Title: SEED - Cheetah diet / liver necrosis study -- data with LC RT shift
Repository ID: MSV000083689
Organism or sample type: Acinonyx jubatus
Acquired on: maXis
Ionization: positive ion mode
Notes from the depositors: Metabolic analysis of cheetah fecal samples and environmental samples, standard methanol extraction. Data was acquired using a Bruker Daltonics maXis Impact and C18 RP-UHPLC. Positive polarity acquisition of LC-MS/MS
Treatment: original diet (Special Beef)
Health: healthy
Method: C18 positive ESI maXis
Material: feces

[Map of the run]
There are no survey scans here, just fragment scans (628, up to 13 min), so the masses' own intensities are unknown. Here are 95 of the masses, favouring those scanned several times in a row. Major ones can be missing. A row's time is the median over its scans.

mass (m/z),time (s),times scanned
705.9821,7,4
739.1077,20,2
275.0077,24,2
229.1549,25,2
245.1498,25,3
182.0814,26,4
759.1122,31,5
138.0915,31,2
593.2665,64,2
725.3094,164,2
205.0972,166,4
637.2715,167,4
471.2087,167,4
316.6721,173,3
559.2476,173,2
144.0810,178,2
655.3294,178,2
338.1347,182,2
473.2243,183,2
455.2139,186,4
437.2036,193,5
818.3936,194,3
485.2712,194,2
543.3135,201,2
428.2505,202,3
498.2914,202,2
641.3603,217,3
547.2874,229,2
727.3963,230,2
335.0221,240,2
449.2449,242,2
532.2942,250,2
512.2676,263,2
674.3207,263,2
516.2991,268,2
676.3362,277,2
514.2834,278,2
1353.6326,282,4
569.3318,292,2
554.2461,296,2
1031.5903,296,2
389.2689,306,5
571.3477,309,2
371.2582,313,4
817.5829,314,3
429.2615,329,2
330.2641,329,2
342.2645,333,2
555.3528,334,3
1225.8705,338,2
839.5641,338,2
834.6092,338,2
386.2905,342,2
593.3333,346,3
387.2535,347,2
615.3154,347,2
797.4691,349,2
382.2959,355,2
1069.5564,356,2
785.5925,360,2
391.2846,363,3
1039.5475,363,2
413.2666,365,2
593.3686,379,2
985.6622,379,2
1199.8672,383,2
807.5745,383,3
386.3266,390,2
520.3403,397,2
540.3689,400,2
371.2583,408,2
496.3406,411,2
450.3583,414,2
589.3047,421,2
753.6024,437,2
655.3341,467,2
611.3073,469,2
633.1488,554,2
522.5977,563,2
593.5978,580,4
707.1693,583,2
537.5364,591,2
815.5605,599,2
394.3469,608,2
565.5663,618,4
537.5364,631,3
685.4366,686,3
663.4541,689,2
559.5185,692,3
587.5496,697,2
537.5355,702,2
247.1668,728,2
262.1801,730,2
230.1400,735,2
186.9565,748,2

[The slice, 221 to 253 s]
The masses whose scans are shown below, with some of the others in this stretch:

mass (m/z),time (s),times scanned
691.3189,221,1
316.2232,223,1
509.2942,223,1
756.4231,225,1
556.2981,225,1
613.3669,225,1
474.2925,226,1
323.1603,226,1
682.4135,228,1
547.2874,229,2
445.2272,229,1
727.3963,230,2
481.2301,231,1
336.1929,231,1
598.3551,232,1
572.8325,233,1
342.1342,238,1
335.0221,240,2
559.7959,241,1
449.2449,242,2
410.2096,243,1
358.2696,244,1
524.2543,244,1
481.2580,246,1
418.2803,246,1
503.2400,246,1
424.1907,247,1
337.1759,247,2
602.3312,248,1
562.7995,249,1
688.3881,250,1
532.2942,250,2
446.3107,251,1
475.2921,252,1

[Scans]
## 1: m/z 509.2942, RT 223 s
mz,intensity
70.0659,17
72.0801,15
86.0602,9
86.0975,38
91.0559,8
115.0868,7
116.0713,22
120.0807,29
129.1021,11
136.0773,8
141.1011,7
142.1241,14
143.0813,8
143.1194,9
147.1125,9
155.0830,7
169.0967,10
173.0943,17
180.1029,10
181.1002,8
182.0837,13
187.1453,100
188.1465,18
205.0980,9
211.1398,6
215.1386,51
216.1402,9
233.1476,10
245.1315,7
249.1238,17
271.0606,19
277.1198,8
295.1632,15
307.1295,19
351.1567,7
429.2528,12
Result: Low-mass fragments fit 147.1125 C6H15N2O2+, 143.0813 C6H11N2O2+, 129.1021 C6H13N2O+, 120.0807 C8H10N+, 86.0602 C4H8NO+. Commonly read as 120.0807 (phenylalanine immonium), though other structures fit.

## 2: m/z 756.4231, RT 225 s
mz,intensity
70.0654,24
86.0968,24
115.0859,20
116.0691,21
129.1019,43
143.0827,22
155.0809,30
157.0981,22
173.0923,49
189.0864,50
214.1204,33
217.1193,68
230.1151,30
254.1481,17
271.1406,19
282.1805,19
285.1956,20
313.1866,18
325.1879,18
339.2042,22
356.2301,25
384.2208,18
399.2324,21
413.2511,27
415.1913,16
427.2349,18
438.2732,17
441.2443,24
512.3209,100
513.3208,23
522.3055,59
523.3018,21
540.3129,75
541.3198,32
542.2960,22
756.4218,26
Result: Low-mass fragments fit 173.0923 C7H13N2O3+, 86.0968 C5H12N+, 70.0654 C4H8N+. Commonly read as 86.0968 (leucine or isoleucine immonium), 70.0654 (proline immonium), though other structures fit.

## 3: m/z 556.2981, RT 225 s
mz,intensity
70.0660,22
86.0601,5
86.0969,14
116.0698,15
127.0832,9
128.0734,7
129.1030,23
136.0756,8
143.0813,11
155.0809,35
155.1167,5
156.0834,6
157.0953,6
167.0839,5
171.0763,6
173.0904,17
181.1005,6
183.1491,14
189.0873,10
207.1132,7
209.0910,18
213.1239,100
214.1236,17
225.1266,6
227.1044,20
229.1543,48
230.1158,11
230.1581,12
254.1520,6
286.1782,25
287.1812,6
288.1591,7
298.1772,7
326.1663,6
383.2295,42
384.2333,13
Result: Ion C25H42N5O9+, likely [M+H]+ of C25H41N5O9; structure open. This scan alone may not settle the call. Confidence 0.92.
Possible structures for C25H41N5O9 [M+H]+ (probability): CC(=O)NC(C(=O)NC(C(=O)NC(C(=O)N1CCCC1C(=O)N1CCCC1C(=O)O)C(C)C)C(C)O)C(C)O (in silico), p=0.19 | not listed, p=0.81

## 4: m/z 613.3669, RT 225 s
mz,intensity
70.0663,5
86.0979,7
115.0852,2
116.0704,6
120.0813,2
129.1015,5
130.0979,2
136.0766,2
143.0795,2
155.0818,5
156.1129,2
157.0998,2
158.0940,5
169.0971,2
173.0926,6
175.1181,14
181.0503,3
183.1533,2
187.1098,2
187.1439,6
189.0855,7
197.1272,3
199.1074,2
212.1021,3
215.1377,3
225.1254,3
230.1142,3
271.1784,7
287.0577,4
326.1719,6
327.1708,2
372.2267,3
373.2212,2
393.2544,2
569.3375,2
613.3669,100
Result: Ion C27H49N8O8+, likely [M+H]+ of C27H48N8O8; structure open. Confidence 0.78.

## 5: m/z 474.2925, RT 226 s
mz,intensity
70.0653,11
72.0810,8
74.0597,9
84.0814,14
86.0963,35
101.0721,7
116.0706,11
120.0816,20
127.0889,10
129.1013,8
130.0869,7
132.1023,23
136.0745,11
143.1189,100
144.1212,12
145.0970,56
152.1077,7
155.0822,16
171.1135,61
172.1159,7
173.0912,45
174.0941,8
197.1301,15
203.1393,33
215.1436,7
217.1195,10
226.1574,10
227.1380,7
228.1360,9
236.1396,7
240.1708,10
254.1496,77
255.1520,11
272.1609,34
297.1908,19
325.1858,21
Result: Ion C21H40N5O7+, likely [M+H]+ of C21H39N5O7; structure open. Confidence 0.88.

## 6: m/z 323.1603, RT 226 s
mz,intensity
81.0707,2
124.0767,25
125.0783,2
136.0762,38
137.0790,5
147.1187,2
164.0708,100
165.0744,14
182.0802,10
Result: The ion is C16H23N2O5+. This scan alone may not settle the call. Confidence 0.96.

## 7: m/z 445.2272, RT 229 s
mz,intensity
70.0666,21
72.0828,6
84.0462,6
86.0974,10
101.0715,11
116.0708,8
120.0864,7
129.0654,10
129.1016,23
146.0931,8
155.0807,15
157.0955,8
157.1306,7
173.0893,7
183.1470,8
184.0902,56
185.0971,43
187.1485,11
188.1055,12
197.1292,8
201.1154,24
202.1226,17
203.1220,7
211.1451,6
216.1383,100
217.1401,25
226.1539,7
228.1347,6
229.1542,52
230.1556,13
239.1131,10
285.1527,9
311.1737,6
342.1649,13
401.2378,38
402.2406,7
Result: Mass differences fit CO2 to 401.2378. Low-mass fragments fit 116.0708 C5H10NO2+.

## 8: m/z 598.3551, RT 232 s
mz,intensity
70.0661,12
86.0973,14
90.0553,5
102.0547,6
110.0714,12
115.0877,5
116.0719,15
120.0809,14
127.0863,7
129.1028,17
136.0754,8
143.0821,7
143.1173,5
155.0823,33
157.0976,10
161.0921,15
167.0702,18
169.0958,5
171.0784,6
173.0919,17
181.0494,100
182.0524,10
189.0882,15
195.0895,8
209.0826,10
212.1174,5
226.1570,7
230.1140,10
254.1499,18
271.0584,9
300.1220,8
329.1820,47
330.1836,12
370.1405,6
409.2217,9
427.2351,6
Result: Ion formula probably C27H48N7O8+. This scan alone may not settle the call. Confidence 0.68.

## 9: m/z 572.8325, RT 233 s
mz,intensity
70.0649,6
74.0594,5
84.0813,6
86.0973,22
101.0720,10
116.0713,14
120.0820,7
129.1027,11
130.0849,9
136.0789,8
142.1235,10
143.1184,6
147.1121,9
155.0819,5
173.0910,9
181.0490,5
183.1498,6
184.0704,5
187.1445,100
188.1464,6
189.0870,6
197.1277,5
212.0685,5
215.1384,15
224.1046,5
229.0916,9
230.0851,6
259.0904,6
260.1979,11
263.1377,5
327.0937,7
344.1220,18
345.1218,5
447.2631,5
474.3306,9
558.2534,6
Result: Low-mass fragments fit 155.0819 C7H11N2O2+, 143.1184 C7H15N2O+, 129.1027 C6H13N2O+, 84.0813 C5H10N+, 70.0649 C4H8N+.

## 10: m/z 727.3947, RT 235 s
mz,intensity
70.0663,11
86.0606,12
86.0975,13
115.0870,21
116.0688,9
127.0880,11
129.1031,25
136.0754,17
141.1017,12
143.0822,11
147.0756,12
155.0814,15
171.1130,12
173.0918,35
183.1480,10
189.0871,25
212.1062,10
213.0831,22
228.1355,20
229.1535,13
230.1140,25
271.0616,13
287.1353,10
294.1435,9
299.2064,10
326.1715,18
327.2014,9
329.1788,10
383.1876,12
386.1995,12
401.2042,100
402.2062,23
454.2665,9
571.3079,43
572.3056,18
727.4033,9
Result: Low-mass fragments fit 173.0918 C7H13N2O3+, 171.1130 C8H15N2O2+, 155.0814 C7H11N2O2+, 115.0870 C5H11N2O+, 86.0606 C4H8NO+.

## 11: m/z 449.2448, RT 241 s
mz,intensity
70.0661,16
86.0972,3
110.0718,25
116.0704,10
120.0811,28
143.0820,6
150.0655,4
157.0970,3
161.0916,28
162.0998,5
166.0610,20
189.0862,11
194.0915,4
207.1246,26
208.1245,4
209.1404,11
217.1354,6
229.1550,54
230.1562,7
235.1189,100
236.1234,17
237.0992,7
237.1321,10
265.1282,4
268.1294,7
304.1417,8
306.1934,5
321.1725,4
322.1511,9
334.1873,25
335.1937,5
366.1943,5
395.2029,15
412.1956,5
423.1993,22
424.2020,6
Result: Probably not a sample metabolite as such: magnesium adduct ion, MgC17H37N4O8+. Confidence 0.81.

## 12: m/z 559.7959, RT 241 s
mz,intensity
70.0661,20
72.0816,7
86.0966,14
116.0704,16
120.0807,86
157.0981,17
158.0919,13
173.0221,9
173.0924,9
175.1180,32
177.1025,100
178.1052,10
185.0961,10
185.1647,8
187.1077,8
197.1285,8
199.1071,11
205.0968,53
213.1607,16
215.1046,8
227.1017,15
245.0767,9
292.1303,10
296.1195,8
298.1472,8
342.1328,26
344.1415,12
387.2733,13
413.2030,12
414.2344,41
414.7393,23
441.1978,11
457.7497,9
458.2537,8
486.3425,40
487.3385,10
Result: Low-mass fragments fit 173.0924 C7H13N2O3+, 120.0807 C8H10N+, 116.0704 C5H10NO2+, 86.0966 C5H12N+. Commonly read as 120.0807 (phenylalanine immonium), though other structures fit.

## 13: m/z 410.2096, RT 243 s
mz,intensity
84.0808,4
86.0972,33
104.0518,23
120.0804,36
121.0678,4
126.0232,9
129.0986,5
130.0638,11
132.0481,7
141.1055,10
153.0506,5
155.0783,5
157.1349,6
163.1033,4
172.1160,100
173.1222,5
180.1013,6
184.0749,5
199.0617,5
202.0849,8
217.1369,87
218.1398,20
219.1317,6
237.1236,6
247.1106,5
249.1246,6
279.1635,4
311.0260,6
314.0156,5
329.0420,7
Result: Ion C20H32N3O4S+, likely [M+H]+ of C20H31N3O4S; structure open. Confidence 0.95.

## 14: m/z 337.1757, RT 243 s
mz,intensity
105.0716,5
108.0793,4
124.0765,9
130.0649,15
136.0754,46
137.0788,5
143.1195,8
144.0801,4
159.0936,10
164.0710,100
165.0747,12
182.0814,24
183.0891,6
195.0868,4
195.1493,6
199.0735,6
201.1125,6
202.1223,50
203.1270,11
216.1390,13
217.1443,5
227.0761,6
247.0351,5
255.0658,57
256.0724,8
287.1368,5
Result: Ion formula probably C17H25N2O5+. This ion alone may not settle the call. Confidence 0.88.

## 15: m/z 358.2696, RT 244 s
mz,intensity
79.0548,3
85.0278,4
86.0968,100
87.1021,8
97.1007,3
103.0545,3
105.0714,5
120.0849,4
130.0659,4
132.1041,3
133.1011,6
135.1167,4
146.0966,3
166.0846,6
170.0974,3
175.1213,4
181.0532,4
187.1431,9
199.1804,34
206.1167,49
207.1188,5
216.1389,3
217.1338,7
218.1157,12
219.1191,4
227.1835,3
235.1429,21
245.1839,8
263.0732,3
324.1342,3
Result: Ion formula probably C18H36N3O4+. Confidence 0.75.

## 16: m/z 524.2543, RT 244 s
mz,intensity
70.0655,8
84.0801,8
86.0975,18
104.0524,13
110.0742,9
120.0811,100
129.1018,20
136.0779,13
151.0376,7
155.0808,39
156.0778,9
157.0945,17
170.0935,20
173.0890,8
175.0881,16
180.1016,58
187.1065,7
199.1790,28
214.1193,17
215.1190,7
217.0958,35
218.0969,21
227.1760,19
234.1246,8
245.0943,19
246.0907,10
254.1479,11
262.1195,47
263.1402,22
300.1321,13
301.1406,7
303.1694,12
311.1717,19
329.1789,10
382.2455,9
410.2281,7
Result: Ion C24H38N5O6S+, likely [M+H]+ of C24H37N5O6S; structure open. Confidence 0.89.
Possible structures for C24H37N5O6S [M+H]+ (probability): CCC(C)C(NC(=O)C(CCSC)NC(=O)C(CC(N)=O)NC(=O)C(N)Cc1ccccc1)C(=O)O (in silico), p=0.09 | CSCCC(NC(=O)C(CC(N)=O)NC(=O)C(N)Cc1ccccc1)C(=O)NC(CC(C)C)C(=O)O (in silico), p=0.05 | not listed, p=0.86

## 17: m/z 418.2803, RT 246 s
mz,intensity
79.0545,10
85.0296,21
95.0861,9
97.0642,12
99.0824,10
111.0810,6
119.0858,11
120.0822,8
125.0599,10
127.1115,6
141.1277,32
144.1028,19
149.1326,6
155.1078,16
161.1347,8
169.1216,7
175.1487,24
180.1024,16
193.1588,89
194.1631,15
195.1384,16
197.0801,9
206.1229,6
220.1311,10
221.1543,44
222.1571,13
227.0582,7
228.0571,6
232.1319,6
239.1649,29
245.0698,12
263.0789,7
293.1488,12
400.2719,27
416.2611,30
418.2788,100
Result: Ion C21H40NO7+, likely [M+H]+ of C21H39NO7; structure open. Confidence 0.77.

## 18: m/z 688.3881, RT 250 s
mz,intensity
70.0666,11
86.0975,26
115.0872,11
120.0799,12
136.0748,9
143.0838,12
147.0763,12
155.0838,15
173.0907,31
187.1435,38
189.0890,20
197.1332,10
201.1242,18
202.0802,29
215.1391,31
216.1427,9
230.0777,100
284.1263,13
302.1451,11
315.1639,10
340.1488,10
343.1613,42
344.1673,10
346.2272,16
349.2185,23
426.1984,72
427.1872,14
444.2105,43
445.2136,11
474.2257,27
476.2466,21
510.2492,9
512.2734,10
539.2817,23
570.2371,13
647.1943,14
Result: Ion C30H54N7O11+, likely [M+H]+ of C30H53N7O11; structure open. This scan alone may not settle the call. Confidence 0.91.

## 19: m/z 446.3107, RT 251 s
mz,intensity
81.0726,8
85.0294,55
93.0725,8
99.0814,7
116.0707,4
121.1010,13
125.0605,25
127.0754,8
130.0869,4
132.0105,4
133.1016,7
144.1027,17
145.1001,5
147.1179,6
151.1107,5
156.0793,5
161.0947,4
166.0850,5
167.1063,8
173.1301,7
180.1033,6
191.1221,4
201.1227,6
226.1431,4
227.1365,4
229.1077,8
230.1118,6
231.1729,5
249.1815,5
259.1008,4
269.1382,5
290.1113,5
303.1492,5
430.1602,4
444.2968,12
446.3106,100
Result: Low-mass fragments fit 133.1016 C10H13+, 127.0754 C7H11O2+, 121.1010 C9H13+, 116.0707 C5H10NO2+.

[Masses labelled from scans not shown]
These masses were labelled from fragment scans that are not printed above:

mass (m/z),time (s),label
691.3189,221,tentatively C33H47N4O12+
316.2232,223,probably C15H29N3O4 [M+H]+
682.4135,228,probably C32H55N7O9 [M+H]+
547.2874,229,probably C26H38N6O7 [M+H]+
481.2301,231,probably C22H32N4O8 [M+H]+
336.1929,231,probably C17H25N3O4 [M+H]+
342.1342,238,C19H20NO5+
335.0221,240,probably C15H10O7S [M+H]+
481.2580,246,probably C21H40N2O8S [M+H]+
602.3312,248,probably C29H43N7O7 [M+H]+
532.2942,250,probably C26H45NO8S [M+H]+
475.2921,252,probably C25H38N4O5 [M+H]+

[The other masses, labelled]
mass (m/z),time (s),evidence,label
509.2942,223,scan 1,unassigned
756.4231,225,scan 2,unassigned
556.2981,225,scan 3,probably C25H41N5O9 [M+H]+
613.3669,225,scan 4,probably C27H48N8O8 [M+H]+
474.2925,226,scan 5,probably C21H39N5O7 [M+H]+
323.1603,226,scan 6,probably C16H23N2O5+
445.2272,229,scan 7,unassigned
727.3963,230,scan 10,unassigned
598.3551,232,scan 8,tentatively C27H48N7O8+
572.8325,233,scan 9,unassigned
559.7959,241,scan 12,unassigned
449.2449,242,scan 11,probably a magnesium adduct ion
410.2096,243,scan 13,probably C20H31N3O4S [M+H]+
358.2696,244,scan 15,tentatively C18H36N3O4+
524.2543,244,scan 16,probably C24H37N5O6S [M+H]+
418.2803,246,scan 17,probably C21H39NO7 [M+H]+
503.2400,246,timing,probably [M+Na]+ of the molecule that gives 481.2580 (C21H40N2O8S)
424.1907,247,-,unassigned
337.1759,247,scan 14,tentatively C17H25N2O5+
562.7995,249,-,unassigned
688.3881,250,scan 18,probably C30H53N7O11 [M+H]+
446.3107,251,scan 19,unassigned

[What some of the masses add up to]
- At 246 s, 2 masses probably come from one molecule, C21H40N2O8S: 481.2580 [M+H]+ and 503.2400 [M+Na]+.